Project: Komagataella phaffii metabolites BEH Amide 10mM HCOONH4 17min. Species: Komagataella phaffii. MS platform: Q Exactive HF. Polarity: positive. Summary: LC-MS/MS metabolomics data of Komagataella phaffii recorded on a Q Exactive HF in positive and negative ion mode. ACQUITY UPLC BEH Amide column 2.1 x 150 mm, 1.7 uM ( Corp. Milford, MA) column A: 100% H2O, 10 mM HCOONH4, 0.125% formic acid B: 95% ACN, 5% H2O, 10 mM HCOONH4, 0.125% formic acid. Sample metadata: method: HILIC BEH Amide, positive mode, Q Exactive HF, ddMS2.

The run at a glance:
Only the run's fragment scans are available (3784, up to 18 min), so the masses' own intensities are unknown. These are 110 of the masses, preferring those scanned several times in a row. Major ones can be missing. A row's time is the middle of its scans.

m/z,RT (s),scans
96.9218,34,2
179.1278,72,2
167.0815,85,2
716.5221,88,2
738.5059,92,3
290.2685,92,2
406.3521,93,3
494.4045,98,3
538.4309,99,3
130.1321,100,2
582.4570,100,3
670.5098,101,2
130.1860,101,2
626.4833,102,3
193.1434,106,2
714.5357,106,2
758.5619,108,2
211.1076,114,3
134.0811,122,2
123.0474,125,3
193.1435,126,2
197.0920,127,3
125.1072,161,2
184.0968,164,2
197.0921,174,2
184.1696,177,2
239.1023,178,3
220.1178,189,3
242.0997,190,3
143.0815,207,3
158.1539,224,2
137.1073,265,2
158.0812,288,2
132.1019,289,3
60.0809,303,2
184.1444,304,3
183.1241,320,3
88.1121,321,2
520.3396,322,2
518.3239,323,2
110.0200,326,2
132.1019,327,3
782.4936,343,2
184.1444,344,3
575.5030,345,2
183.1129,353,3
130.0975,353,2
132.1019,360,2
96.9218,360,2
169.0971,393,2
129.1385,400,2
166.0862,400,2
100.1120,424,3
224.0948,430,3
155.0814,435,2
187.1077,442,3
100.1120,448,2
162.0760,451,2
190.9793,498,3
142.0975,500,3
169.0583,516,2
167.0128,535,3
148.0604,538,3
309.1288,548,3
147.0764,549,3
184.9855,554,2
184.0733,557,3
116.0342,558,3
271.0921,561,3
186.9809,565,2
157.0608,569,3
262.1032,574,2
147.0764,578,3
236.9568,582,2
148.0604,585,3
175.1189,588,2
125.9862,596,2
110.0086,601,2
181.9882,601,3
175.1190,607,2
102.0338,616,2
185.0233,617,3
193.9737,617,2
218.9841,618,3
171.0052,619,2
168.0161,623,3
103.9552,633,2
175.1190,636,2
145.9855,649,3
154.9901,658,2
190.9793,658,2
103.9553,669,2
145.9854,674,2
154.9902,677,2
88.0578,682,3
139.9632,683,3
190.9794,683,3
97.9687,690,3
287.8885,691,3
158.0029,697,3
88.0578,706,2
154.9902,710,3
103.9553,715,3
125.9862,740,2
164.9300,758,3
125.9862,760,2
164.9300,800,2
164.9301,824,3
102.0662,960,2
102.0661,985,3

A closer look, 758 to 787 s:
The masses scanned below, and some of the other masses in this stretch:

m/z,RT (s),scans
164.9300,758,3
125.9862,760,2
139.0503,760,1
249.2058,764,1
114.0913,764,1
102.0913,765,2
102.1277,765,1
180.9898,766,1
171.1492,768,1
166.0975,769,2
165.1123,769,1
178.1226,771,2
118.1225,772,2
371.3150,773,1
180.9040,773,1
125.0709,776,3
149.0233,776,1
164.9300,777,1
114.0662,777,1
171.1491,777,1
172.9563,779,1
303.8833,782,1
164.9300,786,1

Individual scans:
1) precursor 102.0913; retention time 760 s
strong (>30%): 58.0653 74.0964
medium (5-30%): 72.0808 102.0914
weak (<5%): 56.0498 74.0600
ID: Composition C5H12NO+; not identified further.
Annotated peaks:
- 58.0653 C3H8N+ (C2H4O lost)
- 72.0808 C4H10N+ (CH2O lost)
- 74.0600 C3H8NO+ (C2H4 lost)
- 74.0964 C4H12N+ (CO lost)
- 102.0914 precursor

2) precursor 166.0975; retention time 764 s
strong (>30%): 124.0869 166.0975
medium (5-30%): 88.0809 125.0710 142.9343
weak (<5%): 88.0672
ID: Ion C8H12N3O+, likely [M+H]+ of C8H11N3O; structure open.
Possible structures for C8H11N3O [M+H]+ (probability):
- CC(=O)Nc1ccc(C)c(N)n1 (in silico) (0.07)
- CC(=O)Nc1nc(N)ccc1C (in silico) (0.04)
- other (0.89)
Annotated peaks:
- 124.0869 C6H10N3+ (C2H2O lost)
- 125.0710 C6H9N2O+ (C2H3N lost)
- 166.0975 precursor

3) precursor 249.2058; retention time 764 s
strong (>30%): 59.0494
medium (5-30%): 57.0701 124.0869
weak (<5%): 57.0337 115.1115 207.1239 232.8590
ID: Ion C13H29O4+, likely [M+H]+ of C13H28O4; structure open.
Possible structures for C13H28O4 [M+H]+ (probability):
- Tri(propylene glycol) butyl ether, CCCCOCC(C)OCC(C)OCC(C)O (0.11)
- 2-[2-(2-butoxypropoxy)propoxy]propan-1-ol, CCCCOC(C)COC(C)COC(C)CO (0.04)
- 3-[3-(3-butoxypropoxy)propoxy]propan-1-ol, CCCCOCCCOCCCOCCCO (0.03)
- other (0.82)
Annotated peaks:
- 57.0701 C4H9+ (C9H20O4 lost)
- 59.0494 C3H7O+ (C10H22O3 lost)

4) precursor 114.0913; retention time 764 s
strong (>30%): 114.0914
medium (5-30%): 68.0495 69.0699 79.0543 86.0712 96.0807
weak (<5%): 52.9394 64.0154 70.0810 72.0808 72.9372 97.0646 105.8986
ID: Ion C6H12NO+, likely [M+H]+ of C6H11NO; structure open.
Possible structures (probability):
- Caprolactam, OC1=NCCCCC1 as [M+H]+ (0.32)
- Aminocaproic acid, NCCCCCC(=O)O as [M+H-H2O]+ (0.04)
- other (0.64)
Annotated peaks:
- 68.0495 C4H6N+ (C2H6O lost)
- 69.0699 C5H9+ (CH3NO lost)
- 72.0808 C4H10N+ (C2H2O lost)
- 79.0543 C6H7+ (H2O + NH3 lost)
- 96.0807 C6H10N+ (H2O lost)
- 97.0646 C6H9O+ (NH3 lost)
- 114.0914 precursor

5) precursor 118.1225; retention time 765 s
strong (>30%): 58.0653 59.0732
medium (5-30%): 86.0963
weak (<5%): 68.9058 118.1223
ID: Ion C6H16NO+, likely [M+H]+ of C6H15NO; structure open.
Possible structures for C6H16NO [M]+ (probability):
- 2-methylcholine, CC(O)C[N+](C)(C)C (0.12)
- 3-hydroxypropyl(trimethyl)azanium, C[N+](C)(C)CCCO (0.04)
- other (0.84)
Annotated peaks:
- 58.0653 C3H8N+ (C3H8O lost)
- 86.0963 C5H12N+ (CH4O lost)
- 118.1223 precursor

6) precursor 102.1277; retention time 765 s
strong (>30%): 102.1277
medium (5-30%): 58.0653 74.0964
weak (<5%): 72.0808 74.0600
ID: Ion C6H16N+, likely [M+H]+ of C6H15N; structure open.
Possible structures for C6H15N [M+H]+ (probability):
- Triethylamine, CCN(CC)CC (0.45)
- other (0.55)
Annotated peaks:
- 58.0653 C3H8N+ (C3H8 lost)
- 72.0808 C4H10N+ (C2H6 lost)
- 74.0964 C4H12N+ (C2H4 lost)
- 102.1277 precursor

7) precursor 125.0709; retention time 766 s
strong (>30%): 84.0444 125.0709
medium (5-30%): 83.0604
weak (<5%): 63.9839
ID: Composition C6H9N2O+; not identified further.
Annotated peaks:
- 83.0604 C4H7N2+ (C2H2O lost)
- 84.0444 C4H6NO+ (C2H3N lost)
- 125.0709 precursor

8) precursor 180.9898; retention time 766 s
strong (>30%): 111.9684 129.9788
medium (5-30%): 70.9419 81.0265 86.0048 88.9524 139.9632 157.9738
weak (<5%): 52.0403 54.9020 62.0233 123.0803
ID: Likely inorganic or metal-containing ion.

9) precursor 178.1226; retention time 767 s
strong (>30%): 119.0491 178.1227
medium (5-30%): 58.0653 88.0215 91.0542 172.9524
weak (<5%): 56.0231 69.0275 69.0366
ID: Composition C11H16NO+; not identified further.
Possible structures for C11H16NO [M]+ (probability):
- (3-formylphenyl)methyl-trimethylazanium, C[N+](C)(C)Cc1cccc(C=O)c1 (0.17)
- (2-formylphenyl)methyl-trimethylazanium, C[N+](C)(C)Cc1ccccc1C=O (0.17)
- trimethyl(phenacyl)azanium, C[N+](C)(C)CC(=O)c1ccccc1 (0.16)
- (4-formylphenyl)methyl-trimethylazanium, C[N+](C)(C)Cc1ccc(C=O)cc1 (0.04)
- other (0.46)
Annotated peaks:
- 58.0653 C3H8N+ (C8H8O lost)
- 91.0542 C7H7+ (C4H9NO lost)
- 119.0491 C8H7O+ (C3H9N lost)
- 178.1227 precursor

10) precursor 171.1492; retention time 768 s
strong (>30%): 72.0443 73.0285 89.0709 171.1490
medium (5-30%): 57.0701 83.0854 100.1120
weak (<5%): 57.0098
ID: Ion C9H19N2O+, likely [M+H]+ of C9H18N2O; structure open.
Possible structures for C9H18N2O [M+H]+ (probability):
- 3-Cyclohexyl-1,1-dimethylurea, CN(C)C(=O)NC1CCCCC1 (0.36)
- other (0.64)
Annotated peaks:
- 57.0701 C4H9+ (C5H10N2O lost)
- 72.0443 C3H6NO+ (C6H13N lost)
- 83.0854 C6H11+ (C3H8N2O lost)
- 89.0709 C3H9N2O+ (C6H10 lost)
- 100.1120 C6H14N+ (C3H5NO lost)
- 171.1490 precursor

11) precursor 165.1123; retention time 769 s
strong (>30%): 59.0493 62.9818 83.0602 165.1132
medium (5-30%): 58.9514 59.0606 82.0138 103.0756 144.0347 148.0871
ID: Tentatively Triethylene glycol monomethyl ether, COCCOCCOCCO or a related isomer (C7H16O4, [M+H]+).

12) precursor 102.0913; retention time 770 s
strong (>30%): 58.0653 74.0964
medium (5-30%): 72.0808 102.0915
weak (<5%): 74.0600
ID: Composition C5H12NO+; not identified further.
Annotated peaks:
- 58.0653 C3H8N+ (C2H4O lost)
- 72.0808 C4H10N+ (CH2O lost)
- 74.0600 C3H8NO+ (C2H4 lost)
- 74.0964 C4H12N+ (CO lost)
- 102.0915 precursor

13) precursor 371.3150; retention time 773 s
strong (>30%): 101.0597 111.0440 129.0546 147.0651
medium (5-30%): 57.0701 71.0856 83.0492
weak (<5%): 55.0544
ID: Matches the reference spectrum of Di(2-ethylhexyl) adipate. Formula C22H42O4, ion [M+H]+, structure CCCCC(CC)COC(=O)CCCCC(=O)OCC(CC)CCCC.
Annotated peaks:
- 55.0544 C4H7+
- 57.0701 C4H9+
- 71.0856 C5H11+
- 83.0492 C5H7O+
- 101.0597 C5H9O2+
- 111.0440 C6H7O2+
- 129.0546 C6H9O3+
- 147.0651 C6H11O4+

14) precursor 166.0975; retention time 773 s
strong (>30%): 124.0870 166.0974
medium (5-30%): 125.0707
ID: Ion C8H12N3O+, likely [M+H]+ of C8H11N3O; structure open.
Annotated peaks:
- 124.0870 C6H10N3+ (C2H2O lost)
- 125.0707 C6H9N2O+ (C2H3N lost)
- 166.0974 precursor

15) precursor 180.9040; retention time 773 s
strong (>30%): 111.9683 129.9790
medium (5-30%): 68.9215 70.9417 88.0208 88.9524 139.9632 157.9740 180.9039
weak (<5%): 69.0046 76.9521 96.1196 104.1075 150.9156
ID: Likely inorganic or metal-containing ion.

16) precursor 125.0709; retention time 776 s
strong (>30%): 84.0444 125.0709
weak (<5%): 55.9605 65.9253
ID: Composition C6H9N2O+; not identified further.
Annotated peaks:
- 84.0444 C4H6NO+ (C2H3N lost)
- 125.0709 precursor

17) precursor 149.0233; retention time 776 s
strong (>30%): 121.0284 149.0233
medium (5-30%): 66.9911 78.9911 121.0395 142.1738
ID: Composition C8H5O3+; not identified further.
Annotated peaks:
- 121.0284 C7H5O2+ (CO lost)
- 149.0233 precursor

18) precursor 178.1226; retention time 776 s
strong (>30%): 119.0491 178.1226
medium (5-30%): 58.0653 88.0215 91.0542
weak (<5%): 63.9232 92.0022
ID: Composition C11H16NO+; not identified further.
Possible structures for C11H16NO [M]+ (probability):
- (3-formylphenyl)methyl-trimethylazanium, C[N+](C)(C)Cc1cccc(C=O)c1 (0.17)
- (2-formylphenyl)methyl-trimethylazanium, C[N+](C)(C)Cc1ccccc1C=O (0.17)
- trimethyl(phenacyl)azanium, C[N+](C)(C)CC(=O)c1ccccc1 (0.16)
- (4-formylphenyl)methyl-trimethylazanium, C[N+](C)(C)Cc1ccc(C=O)cc1 (0.04)
- other (0.46)
Annotated peaks:
- 58.0653 C3H8N+ (C8H8O lost)
- 91.0542 C7H7+ (C4H9NO lost)
- 119.0491 C8H7O+ (C3H9N lost)
- 178.1226 precursor

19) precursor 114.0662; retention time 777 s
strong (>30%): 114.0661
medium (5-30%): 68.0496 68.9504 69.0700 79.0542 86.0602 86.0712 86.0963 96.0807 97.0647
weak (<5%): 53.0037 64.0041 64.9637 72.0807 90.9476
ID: Tentative composition C4H8N3O+. The call may need more than this one scan.

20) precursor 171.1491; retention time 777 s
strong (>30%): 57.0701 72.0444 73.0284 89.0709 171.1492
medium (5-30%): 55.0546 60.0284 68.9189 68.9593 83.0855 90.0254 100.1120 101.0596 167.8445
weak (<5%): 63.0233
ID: Ion C9H19N2O+, likely [M+H]+ of C9H18N2O; structure open.
Possible structures for C9H18N2O [M+H]+ (probability):
- 3-Cyclohexyl-1,1-dimethylurea, CN(C)C(=O)NC1CCCCC1 (0.15)
- other (0.85)
Annotated peaks:
- 55.0546 C4H7+ (C5H12N2O lost)
- 57.0701 C4H9+ (C5H10N2O lost)
- 63.0233 C5H3+
- 72.0444 C3H6NO+ (C6H13N lost)
- 83.0855 C6H11+ (C3H8N2O lost)
- 89.0709 C3H9N2O+ (C6H10 lost)
- 100.1120 C6H14N+ (C3H5NO lost)
- 171.1492 precursor

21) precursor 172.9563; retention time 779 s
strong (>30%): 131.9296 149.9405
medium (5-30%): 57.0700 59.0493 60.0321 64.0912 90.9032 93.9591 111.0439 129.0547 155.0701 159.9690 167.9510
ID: Likely inorganic or metal-containing ion.

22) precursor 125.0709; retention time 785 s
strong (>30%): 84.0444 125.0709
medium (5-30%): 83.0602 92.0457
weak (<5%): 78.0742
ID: Composition C6H9N2O+; not identified further.
Annotated peaks:
- 83.0602 C4H7N2+ (C2H2O lost)
- 84.0444 C4H6NO+ (C2H3N lost)
- 125.0709 precursor

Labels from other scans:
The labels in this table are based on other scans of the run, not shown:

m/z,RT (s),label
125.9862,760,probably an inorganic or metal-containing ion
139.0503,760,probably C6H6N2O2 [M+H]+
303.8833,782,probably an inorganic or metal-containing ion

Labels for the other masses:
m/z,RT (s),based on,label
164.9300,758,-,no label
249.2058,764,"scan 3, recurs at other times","probably C13H28O4 [M+H]+ (perhaps background, or a peak's tail)"
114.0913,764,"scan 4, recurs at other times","probably C6H11NO [M+H]+ (perhaps background, or a peak's tail)"
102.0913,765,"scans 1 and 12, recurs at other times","C5H12NO+ (perhaps background, or a peak's tail)"
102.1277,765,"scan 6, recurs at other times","probably C6H15N [M+H]+ (perhaps background, or a peak's tail)"
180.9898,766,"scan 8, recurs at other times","probably an inorganic or metal-containing ion (perhaps background, or a peak's tail)"
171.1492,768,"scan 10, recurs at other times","probably C9H18N2O [M+H]+ (perhaps background, or a peak's tail)"
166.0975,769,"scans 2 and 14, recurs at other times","probably C8H11N3O [M+H]+ (perhaps background, or a peak's tail)"
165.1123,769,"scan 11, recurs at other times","tentatively Triethylene glycol monomethyl ether or an isomer, C7H16O4 [M+H]+, usually a lab contaminant (perhaps background, or a peak's tail)"
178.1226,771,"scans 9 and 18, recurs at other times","C11H16NO+ (perhaps background, or a peak's tail)"
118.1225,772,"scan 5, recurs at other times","probably C6H15NO [M+H]+ (perhaps background, or a peak's tail)"
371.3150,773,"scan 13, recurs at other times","putatively Di(2-ethylhexyl) adipate, C22H42O4 [M+H]+, usually a lab contaminant (perhaps background, or a peak's tail)"
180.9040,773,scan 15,probably an inorganic or metal-containing ion
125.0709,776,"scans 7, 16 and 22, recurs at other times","C6H9N2O+ (perhaps background, or a peak's tail)"
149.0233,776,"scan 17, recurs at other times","C8H5O3+ (perhaps background, or a peak's tail)"
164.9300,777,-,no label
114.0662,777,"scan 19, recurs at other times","tentatively C4H8N3O+ (perhaps background, or a peak's tail)"
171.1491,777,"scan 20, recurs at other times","probably C9H18N2O [M+H]+ (perhaps background, or a peak's tail)"
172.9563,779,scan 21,probably an inorganic or metal-containing ion
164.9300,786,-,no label